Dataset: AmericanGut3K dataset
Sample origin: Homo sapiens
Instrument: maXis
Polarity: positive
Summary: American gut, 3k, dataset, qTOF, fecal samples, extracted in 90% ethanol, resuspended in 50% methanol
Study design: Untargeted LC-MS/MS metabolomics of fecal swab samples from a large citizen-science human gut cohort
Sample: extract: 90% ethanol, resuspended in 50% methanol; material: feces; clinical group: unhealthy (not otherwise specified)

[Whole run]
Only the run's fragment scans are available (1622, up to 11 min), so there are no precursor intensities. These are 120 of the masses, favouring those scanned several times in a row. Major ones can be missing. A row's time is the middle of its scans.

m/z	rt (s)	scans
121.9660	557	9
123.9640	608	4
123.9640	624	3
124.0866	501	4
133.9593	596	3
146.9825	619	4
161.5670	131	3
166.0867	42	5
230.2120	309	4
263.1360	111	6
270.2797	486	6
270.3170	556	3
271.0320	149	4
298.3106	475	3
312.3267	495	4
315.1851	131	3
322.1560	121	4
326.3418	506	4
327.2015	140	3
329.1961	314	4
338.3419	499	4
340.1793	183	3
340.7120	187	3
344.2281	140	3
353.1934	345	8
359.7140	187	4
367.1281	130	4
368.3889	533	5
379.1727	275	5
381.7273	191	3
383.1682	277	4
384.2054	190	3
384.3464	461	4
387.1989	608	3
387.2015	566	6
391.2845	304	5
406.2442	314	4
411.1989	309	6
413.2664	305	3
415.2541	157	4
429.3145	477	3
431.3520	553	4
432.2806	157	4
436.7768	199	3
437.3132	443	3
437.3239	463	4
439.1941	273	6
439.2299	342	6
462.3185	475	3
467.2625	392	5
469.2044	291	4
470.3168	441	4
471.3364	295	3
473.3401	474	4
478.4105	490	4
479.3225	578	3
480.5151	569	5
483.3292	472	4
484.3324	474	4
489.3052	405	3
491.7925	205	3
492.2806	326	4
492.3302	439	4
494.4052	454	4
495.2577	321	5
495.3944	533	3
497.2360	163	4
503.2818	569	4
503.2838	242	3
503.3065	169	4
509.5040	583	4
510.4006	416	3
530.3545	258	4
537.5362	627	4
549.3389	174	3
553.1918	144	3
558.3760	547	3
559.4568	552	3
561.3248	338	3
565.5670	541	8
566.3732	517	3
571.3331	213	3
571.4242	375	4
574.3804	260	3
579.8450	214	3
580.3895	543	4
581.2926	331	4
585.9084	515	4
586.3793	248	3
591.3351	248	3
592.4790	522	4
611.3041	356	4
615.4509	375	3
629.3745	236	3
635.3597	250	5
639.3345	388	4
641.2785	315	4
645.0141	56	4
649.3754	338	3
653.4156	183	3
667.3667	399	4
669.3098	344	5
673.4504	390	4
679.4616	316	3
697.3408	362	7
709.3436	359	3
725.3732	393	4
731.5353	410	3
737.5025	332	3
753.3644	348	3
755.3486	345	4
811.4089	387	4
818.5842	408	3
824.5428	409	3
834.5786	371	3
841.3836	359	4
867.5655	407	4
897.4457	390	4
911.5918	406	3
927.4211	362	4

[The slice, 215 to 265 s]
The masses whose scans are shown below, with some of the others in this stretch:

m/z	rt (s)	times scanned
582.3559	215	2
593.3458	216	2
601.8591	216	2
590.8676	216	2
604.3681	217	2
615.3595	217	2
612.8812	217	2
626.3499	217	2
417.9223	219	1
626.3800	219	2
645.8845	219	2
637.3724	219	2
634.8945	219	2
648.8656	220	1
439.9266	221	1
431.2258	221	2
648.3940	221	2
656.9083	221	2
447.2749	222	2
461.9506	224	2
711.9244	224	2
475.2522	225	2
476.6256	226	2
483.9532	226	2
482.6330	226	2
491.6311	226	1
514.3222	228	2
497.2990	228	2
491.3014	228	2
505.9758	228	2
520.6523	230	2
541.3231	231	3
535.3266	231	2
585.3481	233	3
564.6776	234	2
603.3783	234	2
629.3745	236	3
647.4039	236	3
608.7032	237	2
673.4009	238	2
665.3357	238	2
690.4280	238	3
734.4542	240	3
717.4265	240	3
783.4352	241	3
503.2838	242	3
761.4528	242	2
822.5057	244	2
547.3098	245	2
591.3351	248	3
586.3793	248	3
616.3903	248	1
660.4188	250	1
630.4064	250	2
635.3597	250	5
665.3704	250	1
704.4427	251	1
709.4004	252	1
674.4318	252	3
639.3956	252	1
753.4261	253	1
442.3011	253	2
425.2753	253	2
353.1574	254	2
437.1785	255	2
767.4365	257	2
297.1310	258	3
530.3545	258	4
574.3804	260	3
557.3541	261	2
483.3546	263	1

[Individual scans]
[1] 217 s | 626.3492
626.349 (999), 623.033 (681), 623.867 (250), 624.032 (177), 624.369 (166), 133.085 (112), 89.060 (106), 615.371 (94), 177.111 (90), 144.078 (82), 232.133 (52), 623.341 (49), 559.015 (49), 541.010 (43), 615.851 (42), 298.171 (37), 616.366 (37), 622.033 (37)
Ion formula probably C30H53NNaO11+. This ion alone may not settle the call. Much of the strong signal is not assigned to this ion.

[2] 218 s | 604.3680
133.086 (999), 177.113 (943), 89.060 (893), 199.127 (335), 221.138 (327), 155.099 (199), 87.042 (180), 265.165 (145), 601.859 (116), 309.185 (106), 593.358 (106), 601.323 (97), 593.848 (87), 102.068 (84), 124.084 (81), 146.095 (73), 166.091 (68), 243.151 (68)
Ion formula probably C30H54NO11+. A better scan would help confirm this.
Peak assignments:
  m/z 89.060 C4H9O2+
  m/z 177.113 C8H17O4+
  m/z 221.138 C10H21O5+
  m/z 265.165 C12H25O6+
  m/z 309.185 C21H25O2+

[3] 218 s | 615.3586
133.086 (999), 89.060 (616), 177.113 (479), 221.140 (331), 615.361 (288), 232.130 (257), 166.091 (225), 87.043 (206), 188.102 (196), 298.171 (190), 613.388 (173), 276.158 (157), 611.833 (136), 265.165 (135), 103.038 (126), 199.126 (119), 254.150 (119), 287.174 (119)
Ion formula probably C28H55O14+. This ion alone may not settle the call.
Peak assignments:
  m/z 89.060 C4H9O2+
  m/z 103.038 C4H7O3+
  m/z 177.113 C8H17O4+
  m/z 254.150 C14H22O4+•
  m/z 265.165 C12H25O6+
  m/z 298.171 C23H22+•
  m/z 615.361 precursor

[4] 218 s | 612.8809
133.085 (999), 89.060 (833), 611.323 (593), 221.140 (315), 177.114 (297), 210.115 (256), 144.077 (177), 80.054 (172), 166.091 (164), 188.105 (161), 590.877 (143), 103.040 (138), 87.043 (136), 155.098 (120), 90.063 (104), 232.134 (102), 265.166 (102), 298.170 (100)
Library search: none. No formula scored well. Small ions: 89.060 C4H9O2+, 87.043 C4H7O2+.

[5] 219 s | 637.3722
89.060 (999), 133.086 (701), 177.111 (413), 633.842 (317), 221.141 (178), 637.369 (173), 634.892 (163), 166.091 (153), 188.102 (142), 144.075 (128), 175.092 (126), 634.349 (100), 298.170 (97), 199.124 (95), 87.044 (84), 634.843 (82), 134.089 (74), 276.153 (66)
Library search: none. No formula scored well. Small ions: 89.060 C4H9O2+, 87.044 C4H7O2+.

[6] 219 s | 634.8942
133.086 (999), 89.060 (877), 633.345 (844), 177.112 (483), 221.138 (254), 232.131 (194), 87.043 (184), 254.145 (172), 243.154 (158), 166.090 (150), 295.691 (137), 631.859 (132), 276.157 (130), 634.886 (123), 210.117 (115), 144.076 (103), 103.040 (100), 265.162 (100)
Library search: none. No formula scored well. Small ions: 144.076 C5H10N3O2+, 89.060 C4H9O2+.

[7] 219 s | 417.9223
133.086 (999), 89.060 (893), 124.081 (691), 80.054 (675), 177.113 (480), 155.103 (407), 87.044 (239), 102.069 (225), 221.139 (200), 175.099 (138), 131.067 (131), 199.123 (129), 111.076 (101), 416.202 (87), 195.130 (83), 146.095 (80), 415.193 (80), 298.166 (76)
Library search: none. No formula scored well. Small ions: 89.060 C4H9O2+, 87.044 C4H7O2+.

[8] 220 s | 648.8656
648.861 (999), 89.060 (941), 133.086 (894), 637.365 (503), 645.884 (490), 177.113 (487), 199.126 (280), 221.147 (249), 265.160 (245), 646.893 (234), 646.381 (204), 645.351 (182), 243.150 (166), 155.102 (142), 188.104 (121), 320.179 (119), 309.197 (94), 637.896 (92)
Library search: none. No formula scored well. Small ions: 89.060 C4H9O2+.

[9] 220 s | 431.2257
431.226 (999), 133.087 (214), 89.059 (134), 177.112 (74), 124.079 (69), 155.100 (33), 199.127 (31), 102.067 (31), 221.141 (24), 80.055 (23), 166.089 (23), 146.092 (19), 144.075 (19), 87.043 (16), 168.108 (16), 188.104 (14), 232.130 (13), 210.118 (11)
C19H36NaO9+; most likely C19H36O9 as [M+Na]+. No structure assigned. This ion alone may not settle the call.
Peak assignments:
  m/z 89.059 C4H9O2+
  m/z 177.112 C8H17O4+
  m/z 431.226 precursor

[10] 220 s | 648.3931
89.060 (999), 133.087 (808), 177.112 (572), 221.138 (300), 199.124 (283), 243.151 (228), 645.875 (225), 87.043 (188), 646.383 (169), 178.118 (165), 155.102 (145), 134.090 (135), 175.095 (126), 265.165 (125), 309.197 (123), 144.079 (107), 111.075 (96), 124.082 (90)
Ion formula probably C32H58NO12+. A better scan would help confirm this.
Peak assignments:
  m/z 89.060 C4H9O2+
  m/z 177.112 C8H17O4+
  m/z 221.138 C10H21O5+
  m/z 265.165 C12H25O6+

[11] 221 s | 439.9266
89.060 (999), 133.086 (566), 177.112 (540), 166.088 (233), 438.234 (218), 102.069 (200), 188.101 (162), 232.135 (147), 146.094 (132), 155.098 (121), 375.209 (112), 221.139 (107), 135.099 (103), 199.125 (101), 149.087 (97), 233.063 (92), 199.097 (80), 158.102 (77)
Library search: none. No formula scored well. Small ions: 89.060 C4H9O2+.

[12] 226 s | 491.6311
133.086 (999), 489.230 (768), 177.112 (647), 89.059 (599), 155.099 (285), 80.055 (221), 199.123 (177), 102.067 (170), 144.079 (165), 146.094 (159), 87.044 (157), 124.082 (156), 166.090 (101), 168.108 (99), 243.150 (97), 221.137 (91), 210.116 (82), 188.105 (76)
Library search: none. No formula scored well. Small ions: 89.059 C4H9O2+, 87.044 C4H7O2+.

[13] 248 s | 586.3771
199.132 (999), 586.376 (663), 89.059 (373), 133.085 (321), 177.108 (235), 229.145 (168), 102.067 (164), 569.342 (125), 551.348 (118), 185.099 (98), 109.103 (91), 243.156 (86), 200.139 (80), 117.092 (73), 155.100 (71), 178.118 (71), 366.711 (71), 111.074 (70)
C27H56NO12+; most likely C27H52O12 as [M+NH4]+. No structure assigned. A better scan would help confirm this.
Peak assignments:
  m/z 89.059 C4H9O2+
  m/z 117.092 C6H13O2+
  m/z 199.132 C11H19O3+
  m/z 229.145 C15H19NO+•
  m/z 586.376 precursor

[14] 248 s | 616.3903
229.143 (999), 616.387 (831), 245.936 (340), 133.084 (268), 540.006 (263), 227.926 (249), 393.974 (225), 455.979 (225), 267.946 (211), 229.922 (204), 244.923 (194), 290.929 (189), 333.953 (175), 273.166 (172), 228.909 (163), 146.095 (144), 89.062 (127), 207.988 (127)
Ion formula probably C28H58NO13+. A better scan would help confirm this. Much of the strong signal is not assigned to this ion.

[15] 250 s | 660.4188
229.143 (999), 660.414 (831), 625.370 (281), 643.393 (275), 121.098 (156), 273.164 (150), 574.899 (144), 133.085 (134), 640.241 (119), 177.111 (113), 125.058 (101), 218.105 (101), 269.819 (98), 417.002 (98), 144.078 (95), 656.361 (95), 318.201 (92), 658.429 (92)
Ion formula probably C30H62NO14+. A better scan would help confirm this.
Peak assignments:
  m/z 177.111 C8H17O4+
  m/z 229.143 C12H21O4+
  m/z 273.164 C21H21+
  m/z 660.414 precursor

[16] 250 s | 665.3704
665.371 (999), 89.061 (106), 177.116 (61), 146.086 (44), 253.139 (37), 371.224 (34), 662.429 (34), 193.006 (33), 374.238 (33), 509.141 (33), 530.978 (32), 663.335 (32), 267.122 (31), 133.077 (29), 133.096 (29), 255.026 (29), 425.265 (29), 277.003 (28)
Ion formula probably C32H57O14+. A better scan would help confirm this.

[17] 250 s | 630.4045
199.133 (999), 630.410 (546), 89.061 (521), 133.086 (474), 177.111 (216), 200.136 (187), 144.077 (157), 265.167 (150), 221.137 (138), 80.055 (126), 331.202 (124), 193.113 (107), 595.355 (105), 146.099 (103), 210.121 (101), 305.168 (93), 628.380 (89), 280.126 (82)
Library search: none. No formula scored well.

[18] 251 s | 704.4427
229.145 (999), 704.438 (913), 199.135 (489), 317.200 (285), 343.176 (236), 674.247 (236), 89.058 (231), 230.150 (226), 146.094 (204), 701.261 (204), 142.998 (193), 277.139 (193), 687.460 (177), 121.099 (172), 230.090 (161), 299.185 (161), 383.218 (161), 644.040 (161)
Composition C32H66NO15+; not identified further. A better scan would help confirm this.

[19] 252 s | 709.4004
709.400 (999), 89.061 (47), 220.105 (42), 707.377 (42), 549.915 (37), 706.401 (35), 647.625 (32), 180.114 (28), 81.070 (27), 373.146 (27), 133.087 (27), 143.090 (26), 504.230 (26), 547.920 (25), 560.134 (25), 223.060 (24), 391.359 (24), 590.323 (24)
Ion formula probably C32H62NaO15+. This ion alone may not settle the call.

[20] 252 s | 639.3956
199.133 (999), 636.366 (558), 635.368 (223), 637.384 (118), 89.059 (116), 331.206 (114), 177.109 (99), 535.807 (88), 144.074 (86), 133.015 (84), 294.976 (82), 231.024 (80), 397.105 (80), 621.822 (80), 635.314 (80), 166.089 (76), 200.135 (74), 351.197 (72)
Ion formula probably C31H59O13+. A better scan would help confirm this.
Peak assignments:
  m/z 89.059 C4H9O2+
  m/z 199.133 C11H19O3+
  m/z 331.206 C24H27O+

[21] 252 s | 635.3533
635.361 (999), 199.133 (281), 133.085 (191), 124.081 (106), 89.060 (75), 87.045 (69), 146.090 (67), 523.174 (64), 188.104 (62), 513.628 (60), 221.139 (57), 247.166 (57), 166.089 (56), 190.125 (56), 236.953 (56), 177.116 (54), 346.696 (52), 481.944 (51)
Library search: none. No formula scored well. Small ions: 89.060 C4H9O2+, 87.045 C4H7O2+.

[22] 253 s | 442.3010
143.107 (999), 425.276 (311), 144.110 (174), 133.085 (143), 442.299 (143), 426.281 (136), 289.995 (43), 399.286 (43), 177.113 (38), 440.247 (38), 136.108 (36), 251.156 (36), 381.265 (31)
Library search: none. Tentative formulas, best first: C20H44NO9+, score 0.67. If right, neutral C20H40O9, [M+NH4]+. Under C20H44NO9+: assigned product ions: 425.276 C20H41O9+, 143.107 C8H15O2+.

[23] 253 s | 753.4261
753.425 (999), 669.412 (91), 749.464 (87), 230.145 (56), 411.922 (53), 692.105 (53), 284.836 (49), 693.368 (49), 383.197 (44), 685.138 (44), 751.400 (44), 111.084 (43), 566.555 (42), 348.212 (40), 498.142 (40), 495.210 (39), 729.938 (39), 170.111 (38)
Ion formula probably C34H66NaO16+. This ion alone may not settle the call.

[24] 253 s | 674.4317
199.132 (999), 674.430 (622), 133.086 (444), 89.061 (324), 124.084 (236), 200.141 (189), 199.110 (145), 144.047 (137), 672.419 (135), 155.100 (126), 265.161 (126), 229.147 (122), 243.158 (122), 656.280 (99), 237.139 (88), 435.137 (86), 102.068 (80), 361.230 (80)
Ion formula probably C31H64NO14+.
Structure candidates, most likely first:
  CC(C)(C)OC(=O)CCOCCOCCOCCOCCOCCOCCOCCOCCOCCOCCOCCOCCN as [M+H]+: 0.38
  CCC(C)COCCOCCOCCOCCOCCOCCOCCOCCOCCOCCOC(=O)CCCCC(=O)O as [M+NH4]+: 0.03
  not listed: 0.59
Peak assignments:
  m/z 199.110 C14H15O+
  m/z 199.132 C11H19O3+
  m/z 229.147 C15H19NO+•
  m/z 243.158 C13H23O4+
  m/z 674.430 precursor

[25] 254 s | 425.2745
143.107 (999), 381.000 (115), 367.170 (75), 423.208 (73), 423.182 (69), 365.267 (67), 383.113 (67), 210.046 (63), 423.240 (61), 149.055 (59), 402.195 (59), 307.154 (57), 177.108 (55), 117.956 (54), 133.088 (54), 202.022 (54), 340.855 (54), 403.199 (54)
Ion formula probably C20H41O9+. A better scan would help confirm this.

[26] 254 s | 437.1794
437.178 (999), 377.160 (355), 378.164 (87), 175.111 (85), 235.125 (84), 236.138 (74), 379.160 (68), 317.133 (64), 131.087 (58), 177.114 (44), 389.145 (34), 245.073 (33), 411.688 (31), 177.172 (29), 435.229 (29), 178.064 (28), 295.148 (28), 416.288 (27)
Ion formula probably C20H30NaO9+. A better scan would help confirm this.
Peak assignments:
  m/z 175.111 C12H15O+
  m/z 377.160 C20H25O7+
  m/z 437.178 precursor

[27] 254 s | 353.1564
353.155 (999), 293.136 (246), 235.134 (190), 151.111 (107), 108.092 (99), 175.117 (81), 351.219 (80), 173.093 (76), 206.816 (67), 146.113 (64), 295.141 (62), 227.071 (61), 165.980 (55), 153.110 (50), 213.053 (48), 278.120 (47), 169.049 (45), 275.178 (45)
Ion formula probably C16H26NaO7+.

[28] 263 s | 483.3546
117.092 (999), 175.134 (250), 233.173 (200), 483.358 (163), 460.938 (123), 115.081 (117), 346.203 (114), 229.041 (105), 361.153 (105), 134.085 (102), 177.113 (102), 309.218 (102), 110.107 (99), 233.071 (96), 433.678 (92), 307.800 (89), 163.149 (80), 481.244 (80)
Tentatively PPG (8), CC(O)COC(C)COC(C)COC(C)COC(C)COC(C)COC(C)COC(C)CO (C24H50O9, [M+H]+). Likely class: Organooxygen compounds.
Structure candidates for C24H50O9 [M+H]+, most likely first:
  PPG (8), CC(O)COC(C)COC(C)COC(C)COC(C)COC(C)COC(C)COC(C)CO: 0.60
  not listed: 0.40
Peak assignments:
  m/z 117.092 C6H13O2+
  m/z 177.113 C8H17O4+
  m/z 233.173 C12H25O4+

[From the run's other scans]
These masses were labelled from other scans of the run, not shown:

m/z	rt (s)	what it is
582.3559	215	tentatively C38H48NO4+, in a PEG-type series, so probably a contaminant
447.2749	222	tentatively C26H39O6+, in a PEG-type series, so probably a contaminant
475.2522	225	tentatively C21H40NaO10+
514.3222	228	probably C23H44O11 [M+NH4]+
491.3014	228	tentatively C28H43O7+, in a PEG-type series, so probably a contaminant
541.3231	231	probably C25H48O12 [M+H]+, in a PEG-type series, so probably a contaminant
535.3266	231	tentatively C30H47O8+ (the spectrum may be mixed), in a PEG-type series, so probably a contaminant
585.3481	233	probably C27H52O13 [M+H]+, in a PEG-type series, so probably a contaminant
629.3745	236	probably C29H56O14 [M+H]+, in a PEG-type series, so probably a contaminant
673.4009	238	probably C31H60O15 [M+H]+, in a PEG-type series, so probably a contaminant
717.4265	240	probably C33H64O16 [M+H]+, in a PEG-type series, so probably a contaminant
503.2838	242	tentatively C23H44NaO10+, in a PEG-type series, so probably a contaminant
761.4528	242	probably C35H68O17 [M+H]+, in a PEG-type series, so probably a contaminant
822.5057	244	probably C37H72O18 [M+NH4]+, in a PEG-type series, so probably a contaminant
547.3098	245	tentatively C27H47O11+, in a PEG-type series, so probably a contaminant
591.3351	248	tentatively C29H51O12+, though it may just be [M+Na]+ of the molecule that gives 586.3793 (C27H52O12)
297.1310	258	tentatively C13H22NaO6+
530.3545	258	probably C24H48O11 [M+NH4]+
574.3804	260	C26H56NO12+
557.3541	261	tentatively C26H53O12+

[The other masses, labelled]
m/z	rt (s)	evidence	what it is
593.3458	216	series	probably a PEG-type polymer or detergent, in a series 44.026 Da apart in neutral mass
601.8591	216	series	probably a PEG-type polymer or detergent, in a series 44.026 Da apart in neutral mass
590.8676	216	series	probably a PEG-type polymer or detergent, in a series 44.026 Da apart in neutral mass
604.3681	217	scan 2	tentatively C30H54NO11+, in a PEG-type series, so probably a contaminant
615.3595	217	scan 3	tentatively C28H55O14+, in a PEG-type series, so probably a contaminant
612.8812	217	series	probably a PEG-type polymer or detergent, in a series 44.026 Da apart in neutral mass
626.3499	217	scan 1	tentatively C30H53NNaO11+ (the spectrum may be mixed)
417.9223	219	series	probably a PEG-type polymer or detergent, in a series 44.026 Da apart in neutral mass
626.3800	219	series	probably a PEG-type polymer or detergent, in a series 44.026 Da apart in neutral mass
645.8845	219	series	probably a PEG-type polymer or detergent, in a series 44.026 Da apart in neutral mass
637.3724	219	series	probably a PEG-type polymer or detergent, in a series 44.026 Da apart in neutral mass
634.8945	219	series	probably a PEG-type polymer or detergent, in a series 44.026 Da apart in neutral mass
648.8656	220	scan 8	unknown
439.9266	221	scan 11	unknown
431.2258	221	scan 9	probably C19H36O9 [M+Na]+
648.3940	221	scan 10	tentatively C32H58NO12+, in a PEG-type series, so probably a contaminant
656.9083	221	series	probably a PEG-type polymer or detergent, in a series 44.026 Da apart in neutral mass
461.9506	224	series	probably a PEG-type polymer or detergent, in a series 44.026 Da apart in neutral mass
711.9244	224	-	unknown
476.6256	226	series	probably a PEG-type polymer or detergent, in a series 44.026 Da apart in neutral mass
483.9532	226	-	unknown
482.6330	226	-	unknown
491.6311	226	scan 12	unknown
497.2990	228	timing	probably [M+H]+ of the molecule that gives 514.3222 (C23H44O11)
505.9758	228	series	probably a PEG-type polymer or detergent, in a series 44.026 Da apart in neutral mass
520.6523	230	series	probably a PEG-type polymer or detergent, in a series 44.026 Da apart in neutral mass
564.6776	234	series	probably a PEG-type polymer or detergent, in a series 44.026 Da apart in neutral mass
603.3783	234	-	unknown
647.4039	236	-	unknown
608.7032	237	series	probably a PEG-type polymer or detergent, in a series 44.026 Da apart in neutral mass
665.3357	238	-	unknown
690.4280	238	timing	probably [M+NH4]+ of the molecule that gives 673.4009 (C31H60O15), in a PEG-type series, so probably a contaminant
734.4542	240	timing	probably [M+NH4]+ of the molecule that gives 717.4265 (C33H64O16), in a PEG-type series, so probably a contaminant
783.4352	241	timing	probably [M+Na]+ of the molecule that gives 761.4528 (C35H68O17), in a PEG-type series, so probably a contaminant
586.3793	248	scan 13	probably C27H52O12 [M+NH4]+, in a PEG-type series, so probably a contaminant
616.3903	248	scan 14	tentatively C28H58NO13+ (the spectrum may be mixed)
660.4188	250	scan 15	tentatively C30H62NO14+
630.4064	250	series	probably a PEG-type polymer or detergent, in a series 44.026 Da apart in neutral mass
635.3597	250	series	probably a PEG-type polymer or detergent, in a series 44.026 Da apart in neutral mass
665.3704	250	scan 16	tentatively C32H57O14+
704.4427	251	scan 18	probably C32H66NO15+
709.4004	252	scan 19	tentatively C32H62NaO15+
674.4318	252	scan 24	tentatively C31H64NO14+, in a PEG-type series, so probably a contaminant
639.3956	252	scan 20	tentatively C31H59O13+
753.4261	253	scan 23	tentatively C34H66NaO16+
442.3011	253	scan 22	unknown
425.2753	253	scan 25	tentatively C20H41O9+
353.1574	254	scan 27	tentatively C16H26NaO7+
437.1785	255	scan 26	tentatively C20H30NaO9+
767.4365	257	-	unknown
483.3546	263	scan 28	tentatively PPG (8), C24H50O9 [M+H]+, usually a lab contaminant

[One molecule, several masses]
- At 228 s, 2 masses probably come from one molecule, C23H44O11: 514.3222 [M+NH4]+ and 497.2990 [M+H]+.
- At 238 s, 2 masses probably come from one molecule, C31H60O15, in a PEG-type series, so probably a contaminant: 673.4009 [M+H]+ and 690.4280 [M+NH4]+.
- At 240 s, 2 masses probably come from one molecule, C33H64O16, in a PEG-type series, so probably a contaminant: 717.4265 [M+H]+ and 734.4542 [M+NH4]+.
- At 242 s, 2 masses probably come from one molecule, C35H68O17, in a PEG-type series, so probably a contaminant: 761.4528 [M+H]+ and 783.4352 [M+Na]+.